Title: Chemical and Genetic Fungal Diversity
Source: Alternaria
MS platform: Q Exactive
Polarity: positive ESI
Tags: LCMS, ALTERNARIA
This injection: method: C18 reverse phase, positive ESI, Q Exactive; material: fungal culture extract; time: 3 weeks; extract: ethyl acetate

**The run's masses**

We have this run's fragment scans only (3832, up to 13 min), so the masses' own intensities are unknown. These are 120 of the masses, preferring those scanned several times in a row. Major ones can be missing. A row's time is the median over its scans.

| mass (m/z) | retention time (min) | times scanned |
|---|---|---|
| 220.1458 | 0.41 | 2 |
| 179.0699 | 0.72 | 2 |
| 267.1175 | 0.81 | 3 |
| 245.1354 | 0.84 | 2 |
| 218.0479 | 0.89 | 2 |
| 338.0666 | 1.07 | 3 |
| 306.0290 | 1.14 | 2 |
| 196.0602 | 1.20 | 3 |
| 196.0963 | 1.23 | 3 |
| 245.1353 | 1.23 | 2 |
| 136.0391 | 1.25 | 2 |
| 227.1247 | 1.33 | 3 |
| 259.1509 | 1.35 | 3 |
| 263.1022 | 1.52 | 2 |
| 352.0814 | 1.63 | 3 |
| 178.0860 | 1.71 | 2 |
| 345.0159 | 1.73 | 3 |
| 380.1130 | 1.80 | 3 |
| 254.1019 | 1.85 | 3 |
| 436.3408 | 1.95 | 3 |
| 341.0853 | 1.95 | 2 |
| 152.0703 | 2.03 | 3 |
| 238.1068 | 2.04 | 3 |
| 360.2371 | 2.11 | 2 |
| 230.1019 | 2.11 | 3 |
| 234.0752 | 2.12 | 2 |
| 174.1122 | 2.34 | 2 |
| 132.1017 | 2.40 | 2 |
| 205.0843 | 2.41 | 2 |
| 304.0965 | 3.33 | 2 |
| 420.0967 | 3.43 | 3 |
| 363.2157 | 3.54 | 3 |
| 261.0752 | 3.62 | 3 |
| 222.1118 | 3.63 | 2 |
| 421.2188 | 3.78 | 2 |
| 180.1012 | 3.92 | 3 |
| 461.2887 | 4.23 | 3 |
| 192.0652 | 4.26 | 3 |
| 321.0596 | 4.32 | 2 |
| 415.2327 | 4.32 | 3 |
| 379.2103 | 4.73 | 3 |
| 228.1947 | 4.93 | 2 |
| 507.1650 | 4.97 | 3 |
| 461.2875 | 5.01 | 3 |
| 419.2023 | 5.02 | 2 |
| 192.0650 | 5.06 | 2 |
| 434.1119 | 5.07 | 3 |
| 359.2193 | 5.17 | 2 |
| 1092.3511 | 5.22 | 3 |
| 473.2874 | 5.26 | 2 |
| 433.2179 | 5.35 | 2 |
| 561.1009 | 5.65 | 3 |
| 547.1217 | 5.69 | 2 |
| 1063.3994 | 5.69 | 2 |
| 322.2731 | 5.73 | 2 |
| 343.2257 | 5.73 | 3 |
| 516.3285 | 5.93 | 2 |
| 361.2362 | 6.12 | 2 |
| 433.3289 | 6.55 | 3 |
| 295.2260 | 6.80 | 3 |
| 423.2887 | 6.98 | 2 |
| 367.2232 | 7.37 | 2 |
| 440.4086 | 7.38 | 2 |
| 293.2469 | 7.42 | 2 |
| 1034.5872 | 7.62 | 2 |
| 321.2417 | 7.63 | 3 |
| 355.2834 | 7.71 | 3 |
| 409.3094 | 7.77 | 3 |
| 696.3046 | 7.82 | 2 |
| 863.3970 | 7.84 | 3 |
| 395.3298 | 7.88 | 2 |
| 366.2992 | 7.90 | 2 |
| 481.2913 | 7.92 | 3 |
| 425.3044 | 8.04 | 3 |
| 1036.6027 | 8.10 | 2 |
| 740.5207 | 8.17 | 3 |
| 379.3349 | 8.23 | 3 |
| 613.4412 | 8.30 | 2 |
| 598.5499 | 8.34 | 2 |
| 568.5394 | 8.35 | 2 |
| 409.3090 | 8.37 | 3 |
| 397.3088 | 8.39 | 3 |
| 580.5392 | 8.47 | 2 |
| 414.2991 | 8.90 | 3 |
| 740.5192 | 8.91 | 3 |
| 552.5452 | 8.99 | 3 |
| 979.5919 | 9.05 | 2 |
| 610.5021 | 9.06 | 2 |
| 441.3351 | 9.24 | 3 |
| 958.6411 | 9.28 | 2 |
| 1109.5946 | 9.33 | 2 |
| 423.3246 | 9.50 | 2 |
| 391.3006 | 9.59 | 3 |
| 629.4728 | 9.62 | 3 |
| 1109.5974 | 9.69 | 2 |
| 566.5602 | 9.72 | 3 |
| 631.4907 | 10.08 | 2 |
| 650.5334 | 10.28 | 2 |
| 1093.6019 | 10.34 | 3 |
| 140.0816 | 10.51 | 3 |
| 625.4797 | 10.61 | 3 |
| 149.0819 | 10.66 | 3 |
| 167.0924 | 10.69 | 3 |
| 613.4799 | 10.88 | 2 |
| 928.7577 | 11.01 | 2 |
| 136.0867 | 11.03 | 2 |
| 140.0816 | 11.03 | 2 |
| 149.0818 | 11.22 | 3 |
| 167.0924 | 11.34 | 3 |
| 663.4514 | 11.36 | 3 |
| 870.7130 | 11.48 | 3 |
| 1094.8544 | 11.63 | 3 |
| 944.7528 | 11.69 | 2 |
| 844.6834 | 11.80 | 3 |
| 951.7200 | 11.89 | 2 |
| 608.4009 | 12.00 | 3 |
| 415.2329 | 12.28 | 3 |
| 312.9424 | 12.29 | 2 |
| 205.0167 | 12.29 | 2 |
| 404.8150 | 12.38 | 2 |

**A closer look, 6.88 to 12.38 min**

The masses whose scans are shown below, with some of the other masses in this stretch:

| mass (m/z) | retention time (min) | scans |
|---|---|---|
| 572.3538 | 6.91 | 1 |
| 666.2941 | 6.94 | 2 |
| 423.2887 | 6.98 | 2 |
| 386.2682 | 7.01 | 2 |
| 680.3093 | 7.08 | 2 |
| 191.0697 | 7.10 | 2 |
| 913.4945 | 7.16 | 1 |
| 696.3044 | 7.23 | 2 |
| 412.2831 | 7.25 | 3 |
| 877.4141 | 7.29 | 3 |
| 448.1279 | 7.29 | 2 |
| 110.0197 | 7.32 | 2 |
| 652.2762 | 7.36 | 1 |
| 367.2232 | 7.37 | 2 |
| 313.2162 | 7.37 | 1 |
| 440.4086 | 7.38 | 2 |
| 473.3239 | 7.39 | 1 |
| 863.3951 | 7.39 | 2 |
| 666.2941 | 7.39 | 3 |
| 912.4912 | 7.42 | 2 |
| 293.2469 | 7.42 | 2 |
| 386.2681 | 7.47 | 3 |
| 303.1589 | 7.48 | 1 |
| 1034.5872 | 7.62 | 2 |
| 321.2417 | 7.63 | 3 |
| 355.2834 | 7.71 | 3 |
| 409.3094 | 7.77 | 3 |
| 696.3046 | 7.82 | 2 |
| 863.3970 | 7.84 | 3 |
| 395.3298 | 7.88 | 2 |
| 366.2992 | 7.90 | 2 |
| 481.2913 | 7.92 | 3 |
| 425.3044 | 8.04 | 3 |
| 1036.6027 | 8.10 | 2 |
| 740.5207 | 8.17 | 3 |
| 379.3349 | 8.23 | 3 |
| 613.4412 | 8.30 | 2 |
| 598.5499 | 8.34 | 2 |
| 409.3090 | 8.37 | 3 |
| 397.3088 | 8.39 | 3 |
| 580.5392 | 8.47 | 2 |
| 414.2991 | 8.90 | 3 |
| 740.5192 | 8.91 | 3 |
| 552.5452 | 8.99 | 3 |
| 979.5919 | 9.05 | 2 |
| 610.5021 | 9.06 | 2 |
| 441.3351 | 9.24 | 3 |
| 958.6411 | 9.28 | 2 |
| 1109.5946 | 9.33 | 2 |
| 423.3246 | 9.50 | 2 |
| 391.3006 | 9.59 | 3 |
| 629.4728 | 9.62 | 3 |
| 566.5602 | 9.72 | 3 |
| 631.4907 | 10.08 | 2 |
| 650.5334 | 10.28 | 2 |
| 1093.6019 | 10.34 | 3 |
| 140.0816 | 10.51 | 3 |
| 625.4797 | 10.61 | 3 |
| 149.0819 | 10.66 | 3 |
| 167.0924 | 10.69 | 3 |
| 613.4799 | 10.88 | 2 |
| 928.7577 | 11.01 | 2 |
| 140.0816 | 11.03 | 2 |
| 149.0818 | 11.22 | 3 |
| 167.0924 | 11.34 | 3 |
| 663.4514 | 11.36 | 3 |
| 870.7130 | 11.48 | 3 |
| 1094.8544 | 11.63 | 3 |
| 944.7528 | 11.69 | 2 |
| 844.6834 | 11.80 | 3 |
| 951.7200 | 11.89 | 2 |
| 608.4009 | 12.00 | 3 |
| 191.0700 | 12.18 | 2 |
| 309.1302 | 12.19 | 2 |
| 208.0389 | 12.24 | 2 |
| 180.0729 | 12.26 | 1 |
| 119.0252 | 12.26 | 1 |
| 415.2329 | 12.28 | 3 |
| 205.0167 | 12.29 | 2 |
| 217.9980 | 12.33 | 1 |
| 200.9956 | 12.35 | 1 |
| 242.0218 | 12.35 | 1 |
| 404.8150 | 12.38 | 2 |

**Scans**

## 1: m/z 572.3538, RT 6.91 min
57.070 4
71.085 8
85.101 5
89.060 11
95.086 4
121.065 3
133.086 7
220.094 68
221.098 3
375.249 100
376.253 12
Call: Low-mass fragments fit 133.086 C6H13O3+, 89.060 C4H9O2+, 85.101 C6H13+, 71.085 C5H11+.

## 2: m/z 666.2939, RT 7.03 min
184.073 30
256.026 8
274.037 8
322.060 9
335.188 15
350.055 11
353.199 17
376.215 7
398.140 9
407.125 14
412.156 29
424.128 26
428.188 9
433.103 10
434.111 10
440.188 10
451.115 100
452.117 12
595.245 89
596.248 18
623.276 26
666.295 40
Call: Unassigned.

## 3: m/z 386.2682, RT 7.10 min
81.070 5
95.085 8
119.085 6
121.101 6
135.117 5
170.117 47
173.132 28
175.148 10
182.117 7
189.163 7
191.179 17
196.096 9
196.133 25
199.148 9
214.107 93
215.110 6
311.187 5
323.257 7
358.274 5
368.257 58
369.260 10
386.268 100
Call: C24H36NO3+; most likely C24H35NO3 as [M+H]+. No structure assigned.
Assigned peaks:
m/z 81.070 C6H9+
m/z 95.085 C7H11+
m/z 119.085 C9H11+
m/z 121.101 C9H13+
m/z 135.117 C10H15+
m/z 170.117 C9H16NO2+
m/z 173.132 C13H17+
m/z 175.148 C13H19+
m/z 182.117 C10H16NO2+
m/z 189.163 C14H21+
m/z 191.179 C14H23+
m/z 196.096 C10H14NO3+
m/z 196.133 C11H18NO2+
m/z 199.148 C15H19+
m/z 358.274 C23H36NO2+
m/z 368.257 C24H34NO2+
m/z 386.268 precursor

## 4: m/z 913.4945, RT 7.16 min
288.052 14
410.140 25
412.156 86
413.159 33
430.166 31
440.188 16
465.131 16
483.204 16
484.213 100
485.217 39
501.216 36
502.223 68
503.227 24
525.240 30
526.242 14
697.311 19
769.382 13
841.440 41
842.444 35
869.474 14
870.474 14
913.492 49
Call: No confident match or formula.

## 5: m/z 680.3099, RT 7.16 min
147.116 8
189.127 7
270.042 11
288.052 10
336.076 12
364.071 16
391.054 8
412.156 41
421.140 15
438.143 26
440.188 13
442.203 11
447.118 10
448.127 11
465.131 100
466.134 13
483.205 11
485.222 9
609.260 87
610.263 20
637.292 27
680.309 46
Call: Low-mass fragments fit 147.116 C11H15+.

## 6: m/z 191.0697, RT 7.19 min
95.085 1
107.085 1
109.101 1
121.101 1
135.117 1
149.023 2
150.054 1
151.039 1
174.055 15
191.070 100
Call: Reads as calcium adduct ion (CaC5H15N2O3+).

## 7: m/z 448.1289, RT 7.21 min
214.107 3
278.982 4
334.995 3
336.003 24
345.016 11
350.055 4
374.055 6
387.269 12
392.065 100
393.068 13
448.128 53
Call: Reads as metal adduct ion.

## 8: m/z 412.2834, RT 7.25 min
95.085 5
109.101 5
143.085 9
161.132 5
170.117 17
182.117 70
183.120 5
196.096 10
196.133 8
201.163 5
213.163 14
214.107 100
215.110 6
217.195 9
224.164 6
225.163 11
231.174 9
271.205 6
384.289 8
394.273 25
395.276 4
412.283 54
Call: The ion is C26H38NO3+. Likely class: Prenol lipids.
Assigned peaks:
m/z 95.085 C7H11+
m/z 109.101 C8H13+
m/z 143.085 C11H11+
m/z 161.132 C12H17+
m/z 170.117 C9H16NO2+
m/z 182.117 C10H16NO2+
m/z 196.096 C10H14NO3+
m/z 196.133 C11H18NO2+
m/z 201.163 C15H21+
m/z 213.163 C16H21+
m/z 217.195 C16H25+
m/z 224.164 C13H22NO2+
m/z 225.163 C17H21+
m/z 231.174 C16H23O+
m/z 271.205 C19H27O+
m/z 384.289 C25H38NO2+
m/z 394.273 C26H36NO2+
m/z 412.283 precursor

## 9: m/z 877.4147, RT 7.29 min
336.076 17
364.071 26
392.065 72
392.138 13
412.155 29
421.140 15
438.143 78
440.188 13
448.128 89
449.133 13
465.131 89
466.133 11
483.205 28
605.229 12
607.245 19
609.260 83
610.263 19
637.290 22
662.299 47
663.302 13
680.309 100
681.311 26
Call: No confident match or formula.

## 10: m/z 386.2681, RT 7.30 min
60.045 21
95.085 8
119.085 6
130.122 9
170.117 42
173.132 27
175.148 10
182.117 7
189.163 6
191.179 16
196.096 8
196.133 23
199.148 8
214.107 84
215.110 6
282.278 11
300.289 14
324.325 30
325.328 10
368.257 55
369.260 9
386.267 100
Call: C24H36NO3+; most likely C24H35NO3 as [M+H]+. No structure assigned.
Assigned peaks:
m/z 60.045 C2H6NO+
m/z 95.085 C7H11+
m/z 119.085 C9H11+
m/z 130.122 C7H16NO+
m/z 170.117 C9H16NO2+
m/z 173.132 C13H17+
m/z 175.148 C13H19+
m/z 182.117 C10H16NO2+
m/z 189.163 C14H21+
m/z 191.179 C14H23+
m/z 196.096 C10H14NO3+
m/z 196.133 C11H18NO2+
m/z 199.148 C15H19+
m/z 368.257 C24H34NO2+
m/z 386.267 precursor

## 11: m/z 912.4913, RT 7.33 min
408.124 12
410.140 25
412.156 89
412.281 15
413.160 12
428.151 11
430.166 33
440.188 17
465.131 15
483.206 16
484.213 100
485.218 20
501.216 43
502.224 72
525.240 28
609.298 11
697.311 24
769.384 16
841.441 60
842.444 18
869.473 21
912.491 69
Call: No annotation.

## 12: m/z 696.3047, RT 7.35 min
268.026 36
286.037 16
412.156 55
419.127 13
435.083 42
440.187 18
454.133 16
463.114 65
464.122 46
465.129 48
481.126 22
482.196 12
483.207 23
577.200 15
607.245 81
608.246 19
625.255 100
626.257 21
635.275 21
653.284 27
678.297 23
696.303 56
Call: Candidate ion formulas, none certain: C43H42N3O6+ 0.33.

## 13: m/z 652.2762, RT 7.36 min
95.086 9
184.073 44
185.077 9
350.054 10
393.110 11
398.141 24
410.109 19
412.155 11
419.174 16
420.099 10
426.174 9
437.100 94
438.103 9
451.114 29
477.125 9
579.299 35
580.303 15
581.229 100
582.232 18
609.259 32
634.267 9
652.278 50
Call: Low-mass fragments fit 95.086 C7H11+.

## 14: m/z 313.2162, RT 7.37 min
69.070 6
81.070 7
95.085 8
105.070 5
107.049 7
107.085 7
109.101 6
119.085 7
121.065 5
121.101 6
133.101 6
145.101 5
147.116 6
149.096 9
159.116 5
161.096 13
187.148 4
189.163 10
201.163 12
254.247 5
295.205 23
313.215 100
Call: The ion is C21H29O2+.
Assigned peaks:
m/z 69.070 C5H9+
m/z 81.070 C6H9+
m/z 95.085 C7H11+
m/z 105.070 C8H9+
m/z 107.049 C7H7O+
m/z 107.085 C8H11+
m/z 109.101 C8H13+
m/z 119.085 C9H11+
m/z 121.065 C8H9O+
m/z 121.101 C9H13+
m/z 133.101 C10H13+
m/z 145.101 C11H13+
m/z 147.116 C11H15+
m/z 149.096 C10H13O+
m/z 159.116 C12H15+
m/z 161.096 C11H13O+
m/z 187.148 C14H19+
m/z 189.163 C14H21+
m/z 201.163 C15H21+
m/z 295.205 C21H27O+
m/z 313.215 precursor

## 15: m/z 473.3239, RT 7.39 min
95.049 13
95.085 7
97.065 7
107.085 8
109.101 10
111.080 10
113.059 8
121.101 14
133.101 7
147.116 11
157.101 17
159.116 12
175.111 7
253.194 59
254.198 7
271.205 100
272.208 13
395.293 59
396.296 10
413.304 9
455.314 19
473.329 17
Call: C29H45O5+; most likely C29H44O5 as [M+H]+. No structure assigned.
Assigned peaks:
m/z 95.049 C6H7O+
m/z 95.085 C7H11+
m/z 97.065 C6H9O+
m/z 107.085 C8H11+
m/z 109.101 C8H13+
m/z 111.080 C7H11O+
m/z 113.059 C6H9O2+
m/z 121.101 C9H13+
m/z 133.101 C10H13+
m/z 147.116 C11H15+
m/z 157.101 C12H13+
m/z 159.116 C12H15+
m/z 175.111 C12H15O+
m/z 253.194 C19H25+
m/z 271.205 C19H27O+
m/z 395.293 C27H39O2+
m/z 413.304 C27H41O3+
m/z 455.314 C29H43O4+
m/z 473.329 precursor

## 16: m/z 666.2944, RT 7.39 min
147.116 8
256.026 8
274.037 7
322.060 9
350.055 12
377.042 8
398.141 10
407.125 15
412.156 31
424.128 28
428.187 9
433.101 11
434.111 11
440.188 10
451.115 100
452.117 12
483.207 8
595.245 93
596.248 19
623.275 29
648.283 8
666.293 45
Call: Low-mass fragments fit 147.116 C11H15+.

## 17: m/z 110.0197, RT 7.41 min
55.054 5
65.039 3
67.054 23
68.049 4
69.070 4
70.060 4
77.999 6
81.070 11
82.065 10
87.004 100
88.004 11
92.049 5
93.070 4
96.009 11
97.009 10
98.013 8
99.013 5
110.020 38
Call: Reads as inorganic or metal-containing ion. A better scan would help confirm this.

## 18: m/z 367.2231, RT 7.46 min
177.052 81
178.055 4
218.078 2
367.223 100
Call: Tentative composition C22H32NaO3+.
Assigned peaks:
m/z 177.052 C8H10NaO3+
m/z 367.223 precursor
Ranked candidates for C22H32O3 [M+Na]+:
Tricycloalternarene 4a, COC1CCC(=O)C2=C1OC1(C)CC=C(C(C)CCC=C(C)C)C1C2: 0.19
Tricycloalternarene 4b, COC1CCC2=C(CC3C(C(C)CCC=C(C)C)=CCC3(C)O2)C1=O: 0.16
none of these: 0.65

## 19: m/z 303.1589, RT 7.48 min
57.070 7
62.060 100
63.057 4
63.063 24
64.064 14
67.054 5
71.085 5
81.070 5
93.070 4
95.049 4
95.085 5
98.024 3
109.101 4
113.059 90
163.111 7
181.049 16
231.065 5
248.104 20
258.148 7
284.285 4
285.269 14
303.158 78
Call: Tentative composition C18H23O4+. A better scan would help confirm this.

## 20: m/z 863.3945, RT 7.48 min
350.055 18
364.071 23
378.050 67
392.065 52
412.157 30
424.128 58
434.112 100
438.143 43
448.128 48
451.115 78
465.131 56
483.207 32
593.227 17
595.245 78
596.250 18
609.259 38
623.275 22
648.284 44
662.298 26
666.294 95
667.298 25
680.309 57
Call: Not annotated.

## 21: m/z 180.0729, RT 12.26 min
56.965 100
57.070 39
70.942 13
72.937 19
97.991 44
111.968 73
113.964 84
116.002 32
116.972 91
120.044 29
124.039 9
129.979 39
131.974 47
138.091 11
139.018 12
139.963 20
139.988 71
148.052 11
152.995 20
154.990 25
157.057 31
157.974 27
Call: Tentative composition C10H11O3+. The selected precursor is its M+1 isotope peak.

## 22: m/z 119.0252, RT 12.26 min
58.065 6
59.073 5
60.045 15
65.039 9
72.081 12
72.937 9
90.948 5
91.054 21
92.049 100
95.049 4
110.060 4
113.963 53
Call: Unassigned.

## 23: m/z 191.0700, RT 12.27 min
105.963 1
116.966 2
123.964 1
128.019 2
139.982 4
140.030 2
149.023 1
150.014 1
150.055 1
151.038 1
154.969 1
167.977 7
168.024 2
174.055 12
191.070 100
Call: Tentative composition C11H11O3+. This ion alone may not settle the call.

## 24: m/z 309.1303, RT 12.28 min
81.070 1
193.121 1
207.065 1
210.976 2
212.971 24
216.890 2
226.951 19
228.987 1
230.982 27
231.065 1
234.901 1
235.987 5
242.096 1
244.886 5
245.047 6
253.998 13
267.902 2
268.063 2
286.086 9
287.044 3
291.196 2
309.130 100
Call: Tentative composition C14H22NaO6+. This ion alone may not settle the call.

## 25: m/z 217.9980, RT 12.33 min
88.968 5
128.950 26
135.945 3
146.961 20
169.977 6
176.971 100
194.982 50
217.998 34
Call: Reads as inorganic or metal-containing ion.

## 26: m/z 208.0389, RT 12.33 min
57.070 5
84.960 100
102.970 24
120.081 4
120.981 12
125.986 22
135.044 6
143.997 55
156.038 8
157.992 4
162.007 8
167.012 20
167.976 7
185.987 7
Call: Reads as calcium adduct ion (CaC7H10N3O2+).

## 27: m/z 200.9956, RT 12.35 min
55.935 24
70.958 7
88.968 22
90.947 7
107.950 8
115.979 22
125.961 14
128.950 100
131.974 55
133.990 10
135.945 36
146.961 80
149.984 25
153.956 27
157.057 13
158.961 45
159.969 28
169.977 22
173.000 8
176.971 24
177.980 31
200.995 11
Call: Reads as inorganic or metal-containing ion.

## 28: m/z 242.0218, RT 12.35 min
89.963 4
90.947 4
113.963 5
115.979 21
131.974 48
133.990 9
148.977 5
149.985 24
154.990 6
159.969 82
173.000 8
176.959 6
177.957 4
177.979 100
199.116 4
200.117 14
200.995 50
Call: Reads as inorganic or metal-containing ion.

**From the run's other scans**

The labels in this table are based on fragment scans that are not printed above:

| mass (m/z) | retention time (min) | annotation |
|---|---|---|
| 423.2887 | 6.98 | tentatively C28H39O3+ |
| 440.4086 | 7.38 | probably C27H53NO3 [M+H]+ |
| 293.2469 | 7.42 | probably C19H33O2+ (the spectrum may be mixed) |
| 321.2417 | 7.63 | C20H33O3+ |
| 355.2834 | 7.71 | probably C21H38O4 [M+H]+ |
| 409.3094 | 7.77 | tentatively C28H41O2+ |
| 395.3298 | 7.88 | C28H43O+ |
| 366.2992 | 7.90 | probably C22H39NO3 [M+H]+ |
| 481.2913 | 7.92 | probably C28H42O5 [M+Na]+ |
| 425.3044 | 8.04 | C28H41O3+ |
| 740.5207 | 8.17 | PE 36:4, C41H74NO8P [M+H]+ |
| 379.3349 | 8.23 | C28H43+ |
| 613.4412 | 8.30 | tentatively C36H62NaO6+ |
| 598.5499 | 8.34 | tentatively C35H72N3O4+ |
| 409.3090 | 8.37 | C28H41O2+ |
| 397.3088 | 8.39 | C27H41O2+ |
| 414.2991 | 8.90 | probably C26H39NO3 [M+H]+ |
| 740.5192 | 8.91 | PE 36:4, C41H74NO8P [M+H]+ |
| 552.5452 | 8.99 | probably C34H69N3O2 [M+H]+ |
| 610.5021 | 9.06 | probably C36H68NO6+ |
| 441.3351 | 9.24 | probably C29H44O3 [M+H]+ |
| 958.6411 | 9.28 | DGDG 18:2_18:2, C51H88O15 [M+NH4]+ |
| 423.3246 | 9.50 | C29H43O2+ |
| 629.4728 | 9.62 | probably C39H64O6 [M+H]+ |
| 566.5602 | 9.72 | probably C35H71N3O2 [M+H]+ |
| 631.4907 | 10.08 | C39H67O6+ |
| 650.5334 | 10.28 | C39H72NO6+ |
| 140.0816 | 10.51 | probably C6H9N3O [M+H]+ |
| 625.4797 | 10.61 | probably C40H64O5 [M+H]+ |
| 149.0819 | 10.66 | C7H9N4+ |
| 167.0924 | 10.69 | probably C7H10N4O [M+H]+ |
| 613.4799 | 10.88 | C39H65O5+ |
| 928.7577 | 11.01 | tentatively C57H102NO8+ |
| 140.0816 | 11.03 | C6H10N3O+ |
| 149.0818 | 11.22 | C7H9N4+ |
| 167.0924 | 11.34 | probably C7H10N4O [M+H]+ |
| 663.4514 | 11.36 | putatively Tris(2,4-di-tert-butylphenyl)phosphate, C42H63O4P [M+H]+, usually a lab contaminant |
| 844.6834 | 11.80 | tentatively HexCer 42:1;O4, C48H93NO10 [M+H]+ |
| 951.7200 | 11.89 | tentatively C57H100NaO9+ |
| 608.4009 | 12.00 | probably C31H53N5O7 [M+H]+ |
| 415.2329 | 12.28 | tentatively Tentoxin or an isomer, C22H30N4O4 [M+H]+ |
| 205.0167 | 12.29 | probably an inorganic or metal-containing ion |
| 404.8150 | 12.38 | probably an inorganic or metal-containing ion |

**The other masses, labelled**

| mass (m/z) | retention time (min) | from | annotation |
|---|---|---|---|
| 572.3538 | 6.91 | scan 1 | unassigned |
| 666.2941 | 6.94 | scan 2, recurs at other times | unassigned (perhaps background, or a peak's tail) |
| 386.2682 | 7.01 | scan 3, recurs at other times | probably C24H35NO3 [M+H]+ (perhaps background, or a peak's tail) |
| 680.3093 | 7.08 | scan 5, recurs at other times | unassigned (perhaps background, or a peak's tail) |
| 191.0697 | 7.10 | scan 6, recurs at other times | probably a calcium adduct ion (perhaps background, or a peak's tail) |
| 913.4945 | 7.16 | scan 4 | unassigned |
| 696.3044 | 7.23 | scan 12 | unassigned |
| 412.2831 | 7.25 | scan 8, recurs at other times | C26H38NO3+ (perhaps background, or a peak's tail) |
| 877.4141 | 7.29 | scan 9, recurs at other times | unassigned (perhaps background, or a peak's tail) |
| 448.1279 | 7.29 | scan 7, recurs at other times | probably a metal adduct ion (perhaps background, or a peak's tail) |
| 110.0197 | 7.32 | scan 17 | probably an inorganic or metal-containing ion |
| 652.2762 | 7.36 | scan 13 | unassigned |
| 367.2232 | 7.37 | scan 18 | tentatively C22H32NaO3+ |
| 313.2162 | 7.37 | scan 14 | C21H29O2+ |
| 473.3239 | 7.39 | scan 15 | probably C29H44O5 [M+H]+ |
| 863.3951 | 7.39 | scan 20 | unassigned |
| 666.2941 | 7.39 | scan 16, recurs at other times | unassigned (perhaps background, or a peak's tail) |
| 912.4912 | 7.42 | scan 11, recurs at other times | unassigned (perhaps background, or a peak's tail) |
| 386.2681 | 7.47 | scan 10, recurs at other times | probably C24H35NO3 [M+H]+ (perhaps background, or a peak's tail) |
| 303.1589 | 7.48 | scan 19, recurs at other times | tentatively C18H23O4+ (perhaps background, or a peak's tail) |
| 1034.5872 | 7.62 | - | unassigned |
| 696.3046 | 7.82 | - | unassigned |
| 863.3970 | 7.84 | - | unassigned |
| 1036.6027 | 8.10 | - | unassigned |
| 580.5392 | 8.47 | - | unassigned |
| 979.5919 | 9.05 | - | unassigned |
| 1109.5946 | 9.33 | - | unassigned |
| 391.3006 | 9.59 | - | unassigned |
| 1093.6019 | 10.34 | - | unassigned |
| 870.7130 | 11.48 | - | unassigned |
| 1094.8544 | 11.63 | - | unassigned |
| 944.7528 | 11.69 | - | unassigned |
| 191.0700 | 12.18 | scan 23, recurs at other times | tentatively C11H11O3+ (perhaps background, or a peak's tail) |
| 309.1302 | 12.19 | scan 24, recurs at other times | tentatively C14H22NaO6+ (perhaps background, or a peak's tail) |
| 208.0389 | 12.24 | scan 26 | probably a calcium adduct ion |
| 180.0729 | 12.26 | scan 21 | perhaps an isotope peak of C10H11O3+ |
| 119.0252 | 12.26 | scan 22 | unassigned |
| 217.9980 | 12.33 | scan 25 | probably an inorganic or metal-containing ion |
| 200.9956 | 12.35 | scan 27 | probably an inorganic or metal-containing ion |
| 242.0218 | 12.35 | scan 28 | probably an inorganic or metal-containing ion |